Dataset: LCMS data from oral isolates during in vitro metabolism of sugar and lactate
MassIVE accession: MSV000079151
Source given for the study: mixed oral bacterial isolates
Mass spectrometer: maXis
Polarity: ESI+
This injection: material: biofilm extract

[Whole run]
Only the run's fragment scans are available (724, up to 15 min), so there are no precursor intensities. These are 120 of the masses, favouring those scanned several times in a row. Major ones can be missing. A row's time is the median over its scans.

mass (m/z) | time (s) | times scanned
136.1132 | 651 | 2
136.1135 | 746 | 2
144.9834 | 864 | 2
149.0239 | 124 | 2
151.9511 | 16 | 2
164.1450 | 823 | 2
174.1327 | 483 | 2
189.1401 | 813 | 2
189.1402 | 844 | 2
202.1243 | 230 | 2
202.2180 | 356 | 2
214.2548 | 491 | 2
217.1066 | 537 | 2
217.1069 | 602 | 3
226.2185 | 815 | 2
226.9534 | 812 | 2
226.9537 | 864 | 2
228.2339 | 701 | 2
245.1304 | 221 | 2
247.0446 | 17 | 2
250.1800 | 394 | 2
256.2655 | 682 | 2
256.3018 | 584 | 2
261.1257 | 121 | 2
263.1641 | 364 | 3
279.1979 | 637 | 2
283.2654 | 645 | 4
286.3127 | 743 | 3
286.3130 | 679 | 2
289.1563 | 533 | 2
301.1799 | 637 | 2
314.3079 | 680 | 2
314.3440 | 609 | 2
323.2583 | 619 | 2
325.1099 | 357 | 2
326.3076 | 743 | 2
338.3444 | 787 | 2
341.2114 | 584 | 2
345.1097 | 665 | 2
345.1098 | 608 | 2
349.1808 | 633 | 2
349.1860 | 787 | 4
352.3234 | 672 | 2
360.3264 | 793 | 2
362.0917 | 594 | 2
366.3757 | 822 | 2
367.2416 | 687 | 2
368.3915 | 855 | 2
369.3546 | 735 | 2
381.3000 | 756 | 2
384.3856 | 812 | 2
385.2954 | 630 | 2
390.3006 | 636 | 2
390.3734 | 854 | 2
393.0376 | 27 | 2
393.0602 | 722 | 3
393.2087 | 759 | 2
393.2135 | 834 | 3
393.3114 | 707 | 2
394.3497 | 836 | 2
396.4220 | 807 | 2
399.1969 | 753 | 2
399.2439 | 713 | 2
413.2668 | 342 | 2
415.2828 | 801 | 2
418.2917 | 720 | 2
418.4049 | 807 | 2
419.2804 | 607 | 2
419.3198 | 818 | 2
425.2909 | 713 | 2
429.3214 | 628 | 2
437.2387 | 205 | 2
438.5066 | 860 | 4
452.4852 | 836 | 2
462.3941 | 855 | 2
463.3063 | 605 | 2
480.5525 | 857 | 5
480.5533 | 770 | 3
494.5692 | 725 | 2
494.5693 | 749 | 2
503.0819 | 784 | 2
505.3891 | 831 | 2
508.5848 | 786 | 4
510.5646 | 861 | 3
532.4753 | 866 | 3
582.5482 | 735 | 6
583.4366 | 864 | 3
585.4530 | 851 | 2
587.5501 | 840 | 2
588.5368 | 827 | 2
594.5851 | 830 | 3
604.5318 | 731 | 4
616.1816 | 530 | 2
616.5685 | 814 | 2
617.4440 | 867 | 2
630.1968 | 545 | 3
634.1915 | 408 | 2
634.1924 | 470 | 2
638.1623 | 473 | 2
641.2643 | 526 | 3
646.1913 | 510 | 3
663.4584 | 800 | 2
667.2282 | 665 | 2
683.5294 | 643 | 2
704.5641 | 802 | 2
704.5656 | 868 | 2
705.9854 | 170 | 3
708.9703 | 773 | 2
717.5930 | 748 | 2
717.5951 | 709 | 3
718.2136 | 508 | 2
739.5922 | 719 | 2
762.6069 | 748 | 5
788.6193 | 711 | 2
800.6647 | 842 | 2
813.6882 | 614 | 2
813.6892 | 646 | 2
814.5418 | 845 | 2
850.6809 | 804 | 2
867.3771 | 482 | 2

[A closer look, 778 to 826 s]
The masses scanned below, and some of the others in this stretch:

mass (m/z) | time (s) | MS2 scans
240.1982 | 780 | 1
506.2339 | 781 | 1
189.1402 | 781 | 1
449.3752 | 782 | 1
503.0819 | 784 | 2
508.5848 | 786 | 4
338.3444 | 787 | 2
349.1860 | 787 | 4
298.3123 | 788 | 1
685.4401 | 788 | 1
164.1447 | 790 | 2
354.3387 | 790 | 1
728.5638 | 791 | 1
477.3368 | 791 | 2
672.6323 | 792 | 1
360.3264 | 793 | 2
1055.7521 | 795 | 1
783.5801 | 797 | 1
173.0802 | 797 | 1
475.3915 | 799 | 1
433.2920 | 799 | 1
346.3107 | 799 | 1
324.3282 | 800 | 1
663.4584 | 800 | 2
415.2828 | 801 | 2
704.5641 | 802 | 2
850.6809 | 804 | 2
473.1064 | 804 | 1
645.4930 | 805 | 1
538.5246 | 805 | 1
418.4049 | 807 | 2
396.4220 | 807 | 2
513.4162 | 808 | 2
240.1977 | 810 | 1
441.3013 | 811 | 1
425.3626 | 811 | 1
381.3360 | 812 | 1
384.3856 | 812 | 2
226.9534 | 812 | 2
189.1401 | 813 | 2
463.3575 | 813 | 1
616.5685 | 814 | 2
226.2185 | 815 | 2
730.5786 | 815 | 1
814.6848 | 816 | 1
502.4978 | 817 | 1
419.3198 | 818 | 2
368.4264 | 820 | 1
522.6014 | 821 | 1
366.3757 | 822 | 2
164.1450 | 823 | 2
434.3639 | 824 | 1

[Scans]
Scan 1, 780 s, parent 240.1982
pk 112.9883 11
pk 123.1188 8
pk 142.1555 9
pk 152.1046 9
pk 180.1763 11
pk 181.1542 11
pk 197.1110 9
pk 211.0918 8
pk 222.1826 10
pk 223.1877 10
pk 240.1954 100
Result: Tentative composition C14H26NO2+. This scan alone may not settle the call.

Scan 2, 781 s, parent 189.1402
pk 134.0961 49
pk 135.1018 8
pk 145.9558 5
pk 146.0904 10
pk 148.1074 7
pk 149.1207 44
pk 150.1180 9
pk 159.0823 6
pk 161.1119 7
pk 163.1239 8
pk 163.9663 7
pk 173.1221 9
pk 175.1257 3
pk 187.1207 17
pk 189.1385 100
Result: C12H17N2+; most likely C12H16N2 as [M+H]+. No structure assigned.
Annotated peaks:
- 189.1385 = C12H17N2+ precursor
- 163.1239 = C10H15N2+ loss of C2H2
- 134.0961 = C9H12N+ loss of C3H5N
Structure candidates for C12H16N2 [M+H]+, most likely first:
- Ipidacrine, Nc1c2c(nc3c1CCC3)CCCC2 44%
- none of these 56%

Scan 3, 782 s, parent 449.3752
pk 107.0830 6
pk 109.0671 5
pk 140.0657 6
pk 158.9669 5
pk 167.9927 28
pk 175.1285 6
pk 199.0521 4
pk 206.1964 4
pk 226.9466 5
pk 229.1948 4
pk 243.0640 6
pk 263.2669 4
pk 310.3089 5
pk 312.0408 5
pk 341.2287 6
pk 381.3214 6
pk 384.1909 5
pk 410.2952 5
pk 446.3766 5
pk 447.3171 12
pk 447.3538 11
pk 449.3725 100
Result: Tentative composition C27H49N2O3+. Another ion of the same compound would help confirm this.

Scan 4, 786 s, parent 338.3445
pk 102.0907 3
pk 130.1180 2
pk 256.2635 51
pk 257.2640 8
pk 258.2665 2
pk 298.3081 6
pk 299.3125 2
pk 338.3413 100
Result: C22H44NO+; most likely C22H43NO as [M+H]+. No structure assigned. This scan alone may not settle the call.
Annotated peaks:
- 338.3413 = C22H44NO+ precursor
- 298.3081 = C19H40NO+ loss of C3H4
- 256.2635 = C16H34NO+ loss of C6H10
- 102.0907 = C5H12NO+

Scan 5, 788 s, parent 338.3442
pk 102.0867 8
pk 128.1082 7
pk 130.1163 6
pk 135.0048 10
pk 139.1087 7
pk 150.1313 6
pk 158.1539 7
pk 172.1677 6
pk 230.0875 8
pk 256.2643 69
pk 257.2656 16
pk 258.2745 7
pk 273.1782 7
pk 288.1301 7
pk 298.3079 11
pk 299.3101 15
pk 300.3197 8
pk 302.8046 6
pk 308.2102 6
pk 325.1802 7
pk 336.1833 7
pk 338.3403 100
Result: C22H44NO+; most likely C22H43NO as [M+H]+. No structure assigned.
Annotated peaks:
- 338.3403 = C22H44NO+ precursor
- 298.3079 = C19H40NO+ loss of C3H4
- 256.2643 = C16H34NO+ loss of C6H10
- 172.1677 = C10H22NO+
- 158.1539 = C9H20NO+
- 128.1082 = C7H14NO+

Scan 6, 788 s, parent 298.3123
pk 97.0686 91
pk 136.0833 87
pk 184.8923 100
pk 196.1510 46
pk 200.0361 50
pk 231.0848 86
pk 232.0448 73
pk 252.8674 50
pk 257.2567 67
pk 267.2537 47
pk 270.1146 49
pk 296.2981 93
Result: Tentative composition C19H40NO+. This scan alone may not settle the call.

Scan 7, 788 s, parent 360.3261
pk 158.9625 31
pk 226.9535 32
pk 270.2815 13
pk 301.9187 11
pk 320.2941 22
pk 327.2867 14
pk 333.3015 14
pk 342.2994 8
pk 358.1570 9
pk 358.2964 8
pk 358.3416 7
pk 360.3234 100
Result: Tentative composition C22H43NNaO+. Another ion of the same compound would help confirm this.

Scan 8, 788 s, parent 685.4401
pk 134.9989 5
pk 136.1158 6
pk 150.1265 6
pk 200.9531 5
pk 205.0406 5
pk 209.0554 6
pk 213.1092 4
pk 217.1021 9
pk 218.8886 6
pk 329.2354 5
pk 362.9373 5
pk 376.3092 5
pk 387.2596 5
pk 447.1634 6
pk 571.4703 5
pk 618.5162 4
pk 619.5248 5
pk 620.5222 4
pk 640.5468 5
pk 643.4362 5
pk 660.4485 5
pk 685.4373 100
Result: The ion is C42H63NaO4P+. Another ion of the same compound would help confirm this.

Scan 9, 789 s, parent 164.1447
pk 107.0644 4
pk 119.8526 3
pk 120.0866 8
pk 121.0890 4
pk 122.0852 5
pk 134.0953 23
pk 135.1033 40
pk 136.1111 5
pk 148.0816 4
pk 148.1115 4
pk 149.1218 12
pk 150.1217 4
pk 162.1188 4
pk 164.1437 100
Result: C11H18N+; most likely C11H17N as [M+H]+. No structure assigned. Likely class: Pyridines and derivatives. This scan alone may not settle the call.
Annotated peaks:
- 164.1437 = C11H18N+ precursor
- 148.1115 = C10H14N+ loss of CH4
- 136.1111 = C9H14N+ loss of C2H4
- 134.0953 = C9H12N+ loss of C2H6

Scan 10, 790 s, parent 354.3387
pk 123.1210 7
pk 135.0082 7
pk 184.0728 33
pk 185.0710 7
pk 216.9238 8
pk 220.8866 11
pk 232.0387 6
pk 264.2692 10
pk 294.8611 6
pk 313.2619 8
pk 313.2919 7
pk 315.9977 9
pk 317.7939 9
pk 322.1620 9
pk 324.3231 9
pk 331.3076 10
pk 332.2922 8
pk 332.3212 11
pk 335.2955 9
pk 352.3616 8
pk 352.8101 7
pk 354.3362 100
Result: Mass differences fit CH2O to 324.3231.

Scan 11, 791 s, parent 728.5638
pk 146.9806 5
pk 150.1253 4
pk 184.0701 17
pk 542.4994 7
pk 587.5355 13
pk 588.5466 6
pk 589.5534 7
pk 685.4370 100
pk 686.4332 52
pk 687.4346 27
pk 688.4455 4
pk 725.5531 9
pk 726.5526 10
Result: Tentative composition C41H79NO7P+. Some main peaks are unassigned, so the spectrum may be mixed.

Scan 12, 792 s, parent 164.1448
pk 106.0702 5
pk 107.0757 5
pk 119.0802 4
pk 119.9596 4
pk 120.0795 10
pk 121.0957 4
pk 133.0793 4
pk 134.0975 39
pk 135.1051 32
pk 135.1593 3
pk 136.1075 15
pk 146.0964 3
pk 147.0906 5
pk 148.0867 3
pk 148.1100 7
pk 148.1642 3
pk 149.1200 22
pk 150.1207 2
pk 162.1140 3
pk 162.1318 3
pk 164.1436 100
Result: C11H18N+; most likely C11H17N as [M+H]+. No structure assigned. This scan alone may not settle the call.
Annotated peaks:
- 164.1436 = C11H18N+ precursor
- 148.1100 = C10H14N+ loss of CH4
- 134.0975 = C9H12N+ loss of C2H6
- 120.0795 = C8H10N+ loss of C3H8

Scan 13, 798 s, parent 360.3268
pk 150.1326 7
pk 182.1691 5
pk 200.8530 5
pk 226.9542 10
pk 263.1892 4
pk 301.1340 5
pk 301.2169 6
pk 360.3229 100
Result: The ion is C22H43NNaO+. Another ion of the same compound would help confirm this.

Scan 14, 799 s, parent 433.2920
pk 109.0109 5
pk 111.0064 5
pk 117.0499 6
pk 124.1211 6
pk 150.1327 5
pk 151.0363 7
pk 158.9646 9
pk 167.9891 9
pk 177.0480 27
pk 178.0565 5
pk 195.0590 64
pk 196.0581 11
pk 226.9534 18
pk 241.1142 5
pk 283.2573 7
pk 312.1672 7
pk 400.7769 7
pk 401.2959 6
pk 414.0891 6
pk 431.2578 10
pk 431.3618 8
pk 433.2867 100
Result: C25H41N2O2S+; most likely C25H40N2O2S as [M+H]+. No structure assigned. Likely class: Benzothiazoles. This scan alone may not settle the call.
Annotated peaks:
- 433.2867 = C25H41N2O2S+ precursor
- 195.0590 = C9H11N2OS+
- 177.0480 = C9H9N2S+
- 109.0109 = C6H5S+
Structure candidates for C25H40N2O2S [M+H]+, most likely first:
- CCCCCCCCCCCCCCCC(=O)OCCNc1nc2ccccc2s1 (in silico) 10%
- none of these 90%

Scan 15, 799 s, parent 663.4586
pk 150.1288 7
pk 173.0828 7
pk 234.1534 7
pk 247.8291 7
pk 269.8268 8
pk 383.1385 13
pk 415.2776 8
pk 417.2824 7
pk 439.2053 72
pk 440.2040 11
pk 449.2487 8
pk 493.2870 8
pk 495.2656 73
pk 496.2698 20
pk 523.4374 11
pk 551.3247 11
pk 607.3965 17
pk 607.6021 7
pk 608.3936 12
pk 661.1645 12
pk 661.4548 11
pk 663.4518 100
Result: C42H64O4P+; most likely C42H63O4P as [M+H]+. No structure assigned.
Annotated peaks:
- 663.4518 = C42H64O4P+ precursor
- 607.3965 = C38H56O4P+ loss of C4H8
- 551.3247 = C34H48O4P+
- 495.2656 = C30H40O4P+
- 493.2870 = C31H42O3P+
- 439.2053 = C26H32O4P+
- 383.1385 = C22H24O4P+
Structure candidates for C42H63O4P [M+H]+, most likely first:
- Tris(2,4-di-tert-butylphenyl)phosphate, CC(C)(C)c1ccc(OP(=O)(Oc2ccc(C(C)(C)C)cc2C(C)(C)C)Oc2ccc(C(C)(C)C)cc2C(C)(C)C)c(C(C)(C)C)c1 18%
- none of these 82%

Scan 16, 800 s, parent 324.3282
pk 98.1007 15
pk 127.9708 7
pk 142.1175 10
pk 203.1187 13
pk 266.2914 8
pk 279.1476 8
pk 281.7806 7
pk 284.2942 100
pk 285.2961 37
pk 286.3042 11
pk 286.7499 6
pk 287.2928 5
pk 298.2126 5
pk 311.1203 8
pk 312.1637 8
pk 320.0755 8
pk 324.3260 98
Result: Tentative composition C21H42NO+.
Annotated peaks:
- 324.3260 = C21H42NO+ precursor
- 284.2942 = C18H38NO+ loss of C3H4

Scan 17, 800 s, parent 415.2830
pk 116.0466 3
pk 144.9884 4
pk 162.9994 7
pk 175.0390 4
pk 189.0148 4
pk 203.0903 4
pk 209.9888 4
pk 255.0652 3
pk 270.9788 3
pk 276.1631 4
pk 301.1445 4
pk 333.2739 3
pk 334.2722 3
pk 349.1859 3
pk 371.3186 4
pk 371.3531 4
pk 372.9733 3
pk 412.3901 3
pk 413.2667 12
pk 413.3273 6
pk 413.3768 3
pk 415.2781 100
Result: Tentative composition C26H39O4+. This scan alone may not settle the call.

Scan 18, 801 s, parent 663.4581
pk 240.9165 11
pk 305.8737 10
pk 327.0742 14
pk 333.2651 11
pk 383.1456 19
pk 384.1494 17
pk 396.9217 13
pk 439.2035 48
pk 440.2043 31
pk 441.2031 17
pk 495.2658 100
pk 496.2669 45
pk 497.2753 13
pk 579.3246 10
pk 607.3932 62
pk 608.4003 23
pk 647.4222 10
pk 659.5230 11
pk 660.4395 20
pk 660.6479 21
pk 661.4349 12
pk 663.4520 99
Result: The ion is C42H64O4P+. Likely class: Organic phosphoric acids and derivatives.
Annotated peaks:
- 663.4520 = C42H64O4P+ precursor
- 647.4222 = C41H60O4P+ loss of CH4
- 607.3932 = C38H56O4P+ loss of C4H8
- 497.2753 = C30H42O4P+
- 495.2658 = C30H40O4P+
- 439.2035 = C26H32O4P+
- 327.0742 = C18H16O4P+
Structure candidates for C42H63O4P [M+H]+, most likely first:
- Tris(2,4-di-tert-butylphenyl)phosphate, CC(C)(C)c1ccc(OP(=O)(Oc2ccc(C(C)(C)C)cc2C(C)(C)C)Oc2ccc(C(C)(C)C)cc2C(C)(C)C)c(C(C)(C)C)c1 13%
- none of these 87%

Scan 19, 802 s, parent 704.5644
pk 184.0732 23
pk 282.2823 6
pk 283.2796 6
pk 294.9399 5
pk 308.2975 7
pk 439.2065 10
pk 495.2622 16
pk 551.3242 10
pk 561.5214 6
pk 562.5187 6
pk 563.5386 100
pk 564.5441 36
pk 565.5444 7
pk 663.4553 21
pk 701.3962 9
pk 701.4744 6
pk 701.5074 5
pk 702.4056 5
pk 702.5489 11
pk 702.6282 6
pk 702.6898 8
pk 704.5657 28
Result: Tentative composition C39H79NO7P+. Likely class: Glycerophospholipids.
Annotated peaks:
- 704.5657 = C39H79NO7P+ precursor
- 563.5386 = C37H71O3+
- 562.5187 = C36H68NO3+
- 561.5214 = C37H69O3+
- 308.2975 = C20H38NO+

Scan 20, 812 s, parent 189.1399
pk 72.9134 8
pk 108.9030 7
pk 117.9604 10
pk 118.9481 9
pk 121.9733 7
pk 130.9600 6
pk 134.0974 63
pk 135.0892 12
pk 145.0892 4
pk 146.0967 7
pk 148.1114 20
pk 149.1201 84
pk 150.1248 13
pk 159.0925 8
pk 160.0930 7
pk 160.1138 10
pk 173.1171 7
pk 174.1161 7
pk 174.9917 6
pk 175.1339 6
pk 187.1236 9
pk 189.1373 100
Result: The ion is C12H17N2+.
Annotated peaks:
- 189.1373 = C12H17N2+ precursor
- 159.0925 = C10H11N2+ loss of C2H6
- 148.1114 = C10H14N+ loss of C2H3N
- 146.0967 = C10H12N+ loss of C2H5N
- 134.0974 = C9H12N+ loss of C3H5N

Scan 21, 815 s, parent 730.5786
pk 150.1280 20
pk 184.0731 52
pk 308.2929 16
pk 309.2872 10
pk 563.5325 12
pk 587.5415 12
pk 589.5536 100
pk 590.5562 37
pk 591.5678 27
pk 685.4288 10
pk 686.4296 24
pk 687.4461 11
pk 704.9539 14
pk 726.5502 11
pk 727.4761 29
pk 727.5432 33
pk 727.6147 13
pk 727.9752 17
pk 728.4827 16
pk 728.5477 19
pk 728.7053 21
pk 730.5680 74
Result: The ion is C41H81NO7P+.
Annotated peaks:
- 730.5680 = C41H81NO7P+ precursor
- 589.5536 = C39H73O3+
- 587.5415 = C39H71O3+
- 308.2929 = C20H38NO+
- 150.1280 = C10H16N+

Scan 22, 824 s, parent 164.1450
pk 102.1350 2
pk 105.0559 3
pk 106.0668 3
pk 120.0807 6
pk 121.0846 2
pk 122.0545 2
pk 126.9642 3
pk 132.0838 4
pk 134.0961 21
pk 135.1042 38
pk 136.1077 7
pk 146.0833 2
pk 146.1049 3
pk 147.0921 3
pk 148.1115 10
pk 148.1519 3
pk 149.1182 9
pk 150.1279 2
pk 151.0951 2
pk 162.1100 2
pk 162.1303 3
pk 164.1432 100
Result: C11H18N+; most likely C11H17N as [M+H]+. No structure assigned. Likely class: Pyridines and derivatives.
Annotated peaks:
- 164.1432 = C11H18N+ precursor
- 150.1279 = C10H16N+ loss of CH2
- 148.1115 = C10H14N+ loss of CH4
- 134.0961 = C9H12N+ loss of C2H6
- 120.0807 = C8H10N+ loss of C3H8
- 106.0668 = C7H8N+ loss of C4H10

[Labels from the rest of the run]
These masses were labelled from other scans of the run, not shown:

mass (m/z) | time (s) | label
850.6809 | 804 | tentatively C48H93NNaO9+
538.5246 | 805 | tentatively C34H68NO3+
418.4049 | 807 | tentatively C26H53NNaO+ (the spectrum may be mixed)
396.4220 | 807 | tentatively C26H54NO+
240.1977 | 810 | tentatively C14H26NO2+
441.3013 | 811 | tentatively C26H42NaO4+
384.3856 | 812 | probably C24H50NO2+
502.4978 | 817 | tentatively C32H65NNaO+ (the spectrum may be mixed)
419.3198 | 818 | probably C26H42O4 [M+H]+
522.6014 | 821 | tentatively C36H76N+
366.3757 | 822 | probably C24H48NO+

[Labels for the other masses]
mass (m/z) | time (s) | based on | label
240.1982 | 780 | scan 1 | tentatively C14H26NO2+
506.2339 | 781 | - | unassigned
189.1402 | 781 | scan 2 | probably C12H16N2 [M+H]+
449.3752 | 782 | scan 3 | tentatively C27H49N2O3+
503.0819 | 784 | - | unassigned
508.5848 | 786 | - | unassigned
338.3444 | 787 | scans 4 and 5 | probably C22H43NO [M+H]+
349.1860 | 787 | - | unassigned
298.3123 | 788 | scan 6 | tentatively C19H40NO+
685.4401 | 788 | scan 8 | probably C42H63NaO4P+
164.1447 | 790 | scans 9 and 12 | probably C11H17N [M+H]+
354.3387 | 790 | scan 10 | unassigned
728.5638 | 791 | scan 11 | tentatively C41H79NO7P+ (the spectrum may be mixed)
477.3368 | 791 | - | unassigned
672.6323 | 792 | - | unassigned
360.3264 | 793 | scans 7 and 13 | tentatively C22H43NNaO+
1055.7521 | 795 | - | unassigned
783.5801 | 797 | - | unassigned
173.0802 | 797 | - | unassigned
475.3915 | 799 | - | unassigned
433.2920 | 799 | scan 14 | probably C25H40N2O2S [M+H]+
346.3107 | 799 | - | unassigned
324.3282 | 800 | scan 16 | tentatively C21H42NO+
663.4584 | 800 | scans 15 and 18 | probably C42H63O4P [M+H]+
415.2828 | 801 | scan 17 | tentatively C26H39O4+
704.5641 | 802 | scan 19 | tentatively C39H79NO7P+
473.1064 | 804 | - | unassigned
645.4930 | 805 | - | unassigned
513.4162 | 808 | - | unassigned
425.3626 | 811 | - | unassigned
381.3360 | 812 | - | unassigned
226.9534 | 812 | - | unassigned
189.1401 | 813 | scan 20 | C12H17N2+
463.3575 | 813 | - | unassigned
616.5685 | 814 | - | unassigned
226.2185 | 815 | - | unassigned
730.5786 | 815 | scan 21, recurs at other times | C41H81NO7P+ (perhaps background, or a peak's tail)
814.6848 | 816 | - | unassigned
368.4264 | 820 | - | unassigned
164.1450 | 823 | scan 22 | probably C11H17N [M+H]+
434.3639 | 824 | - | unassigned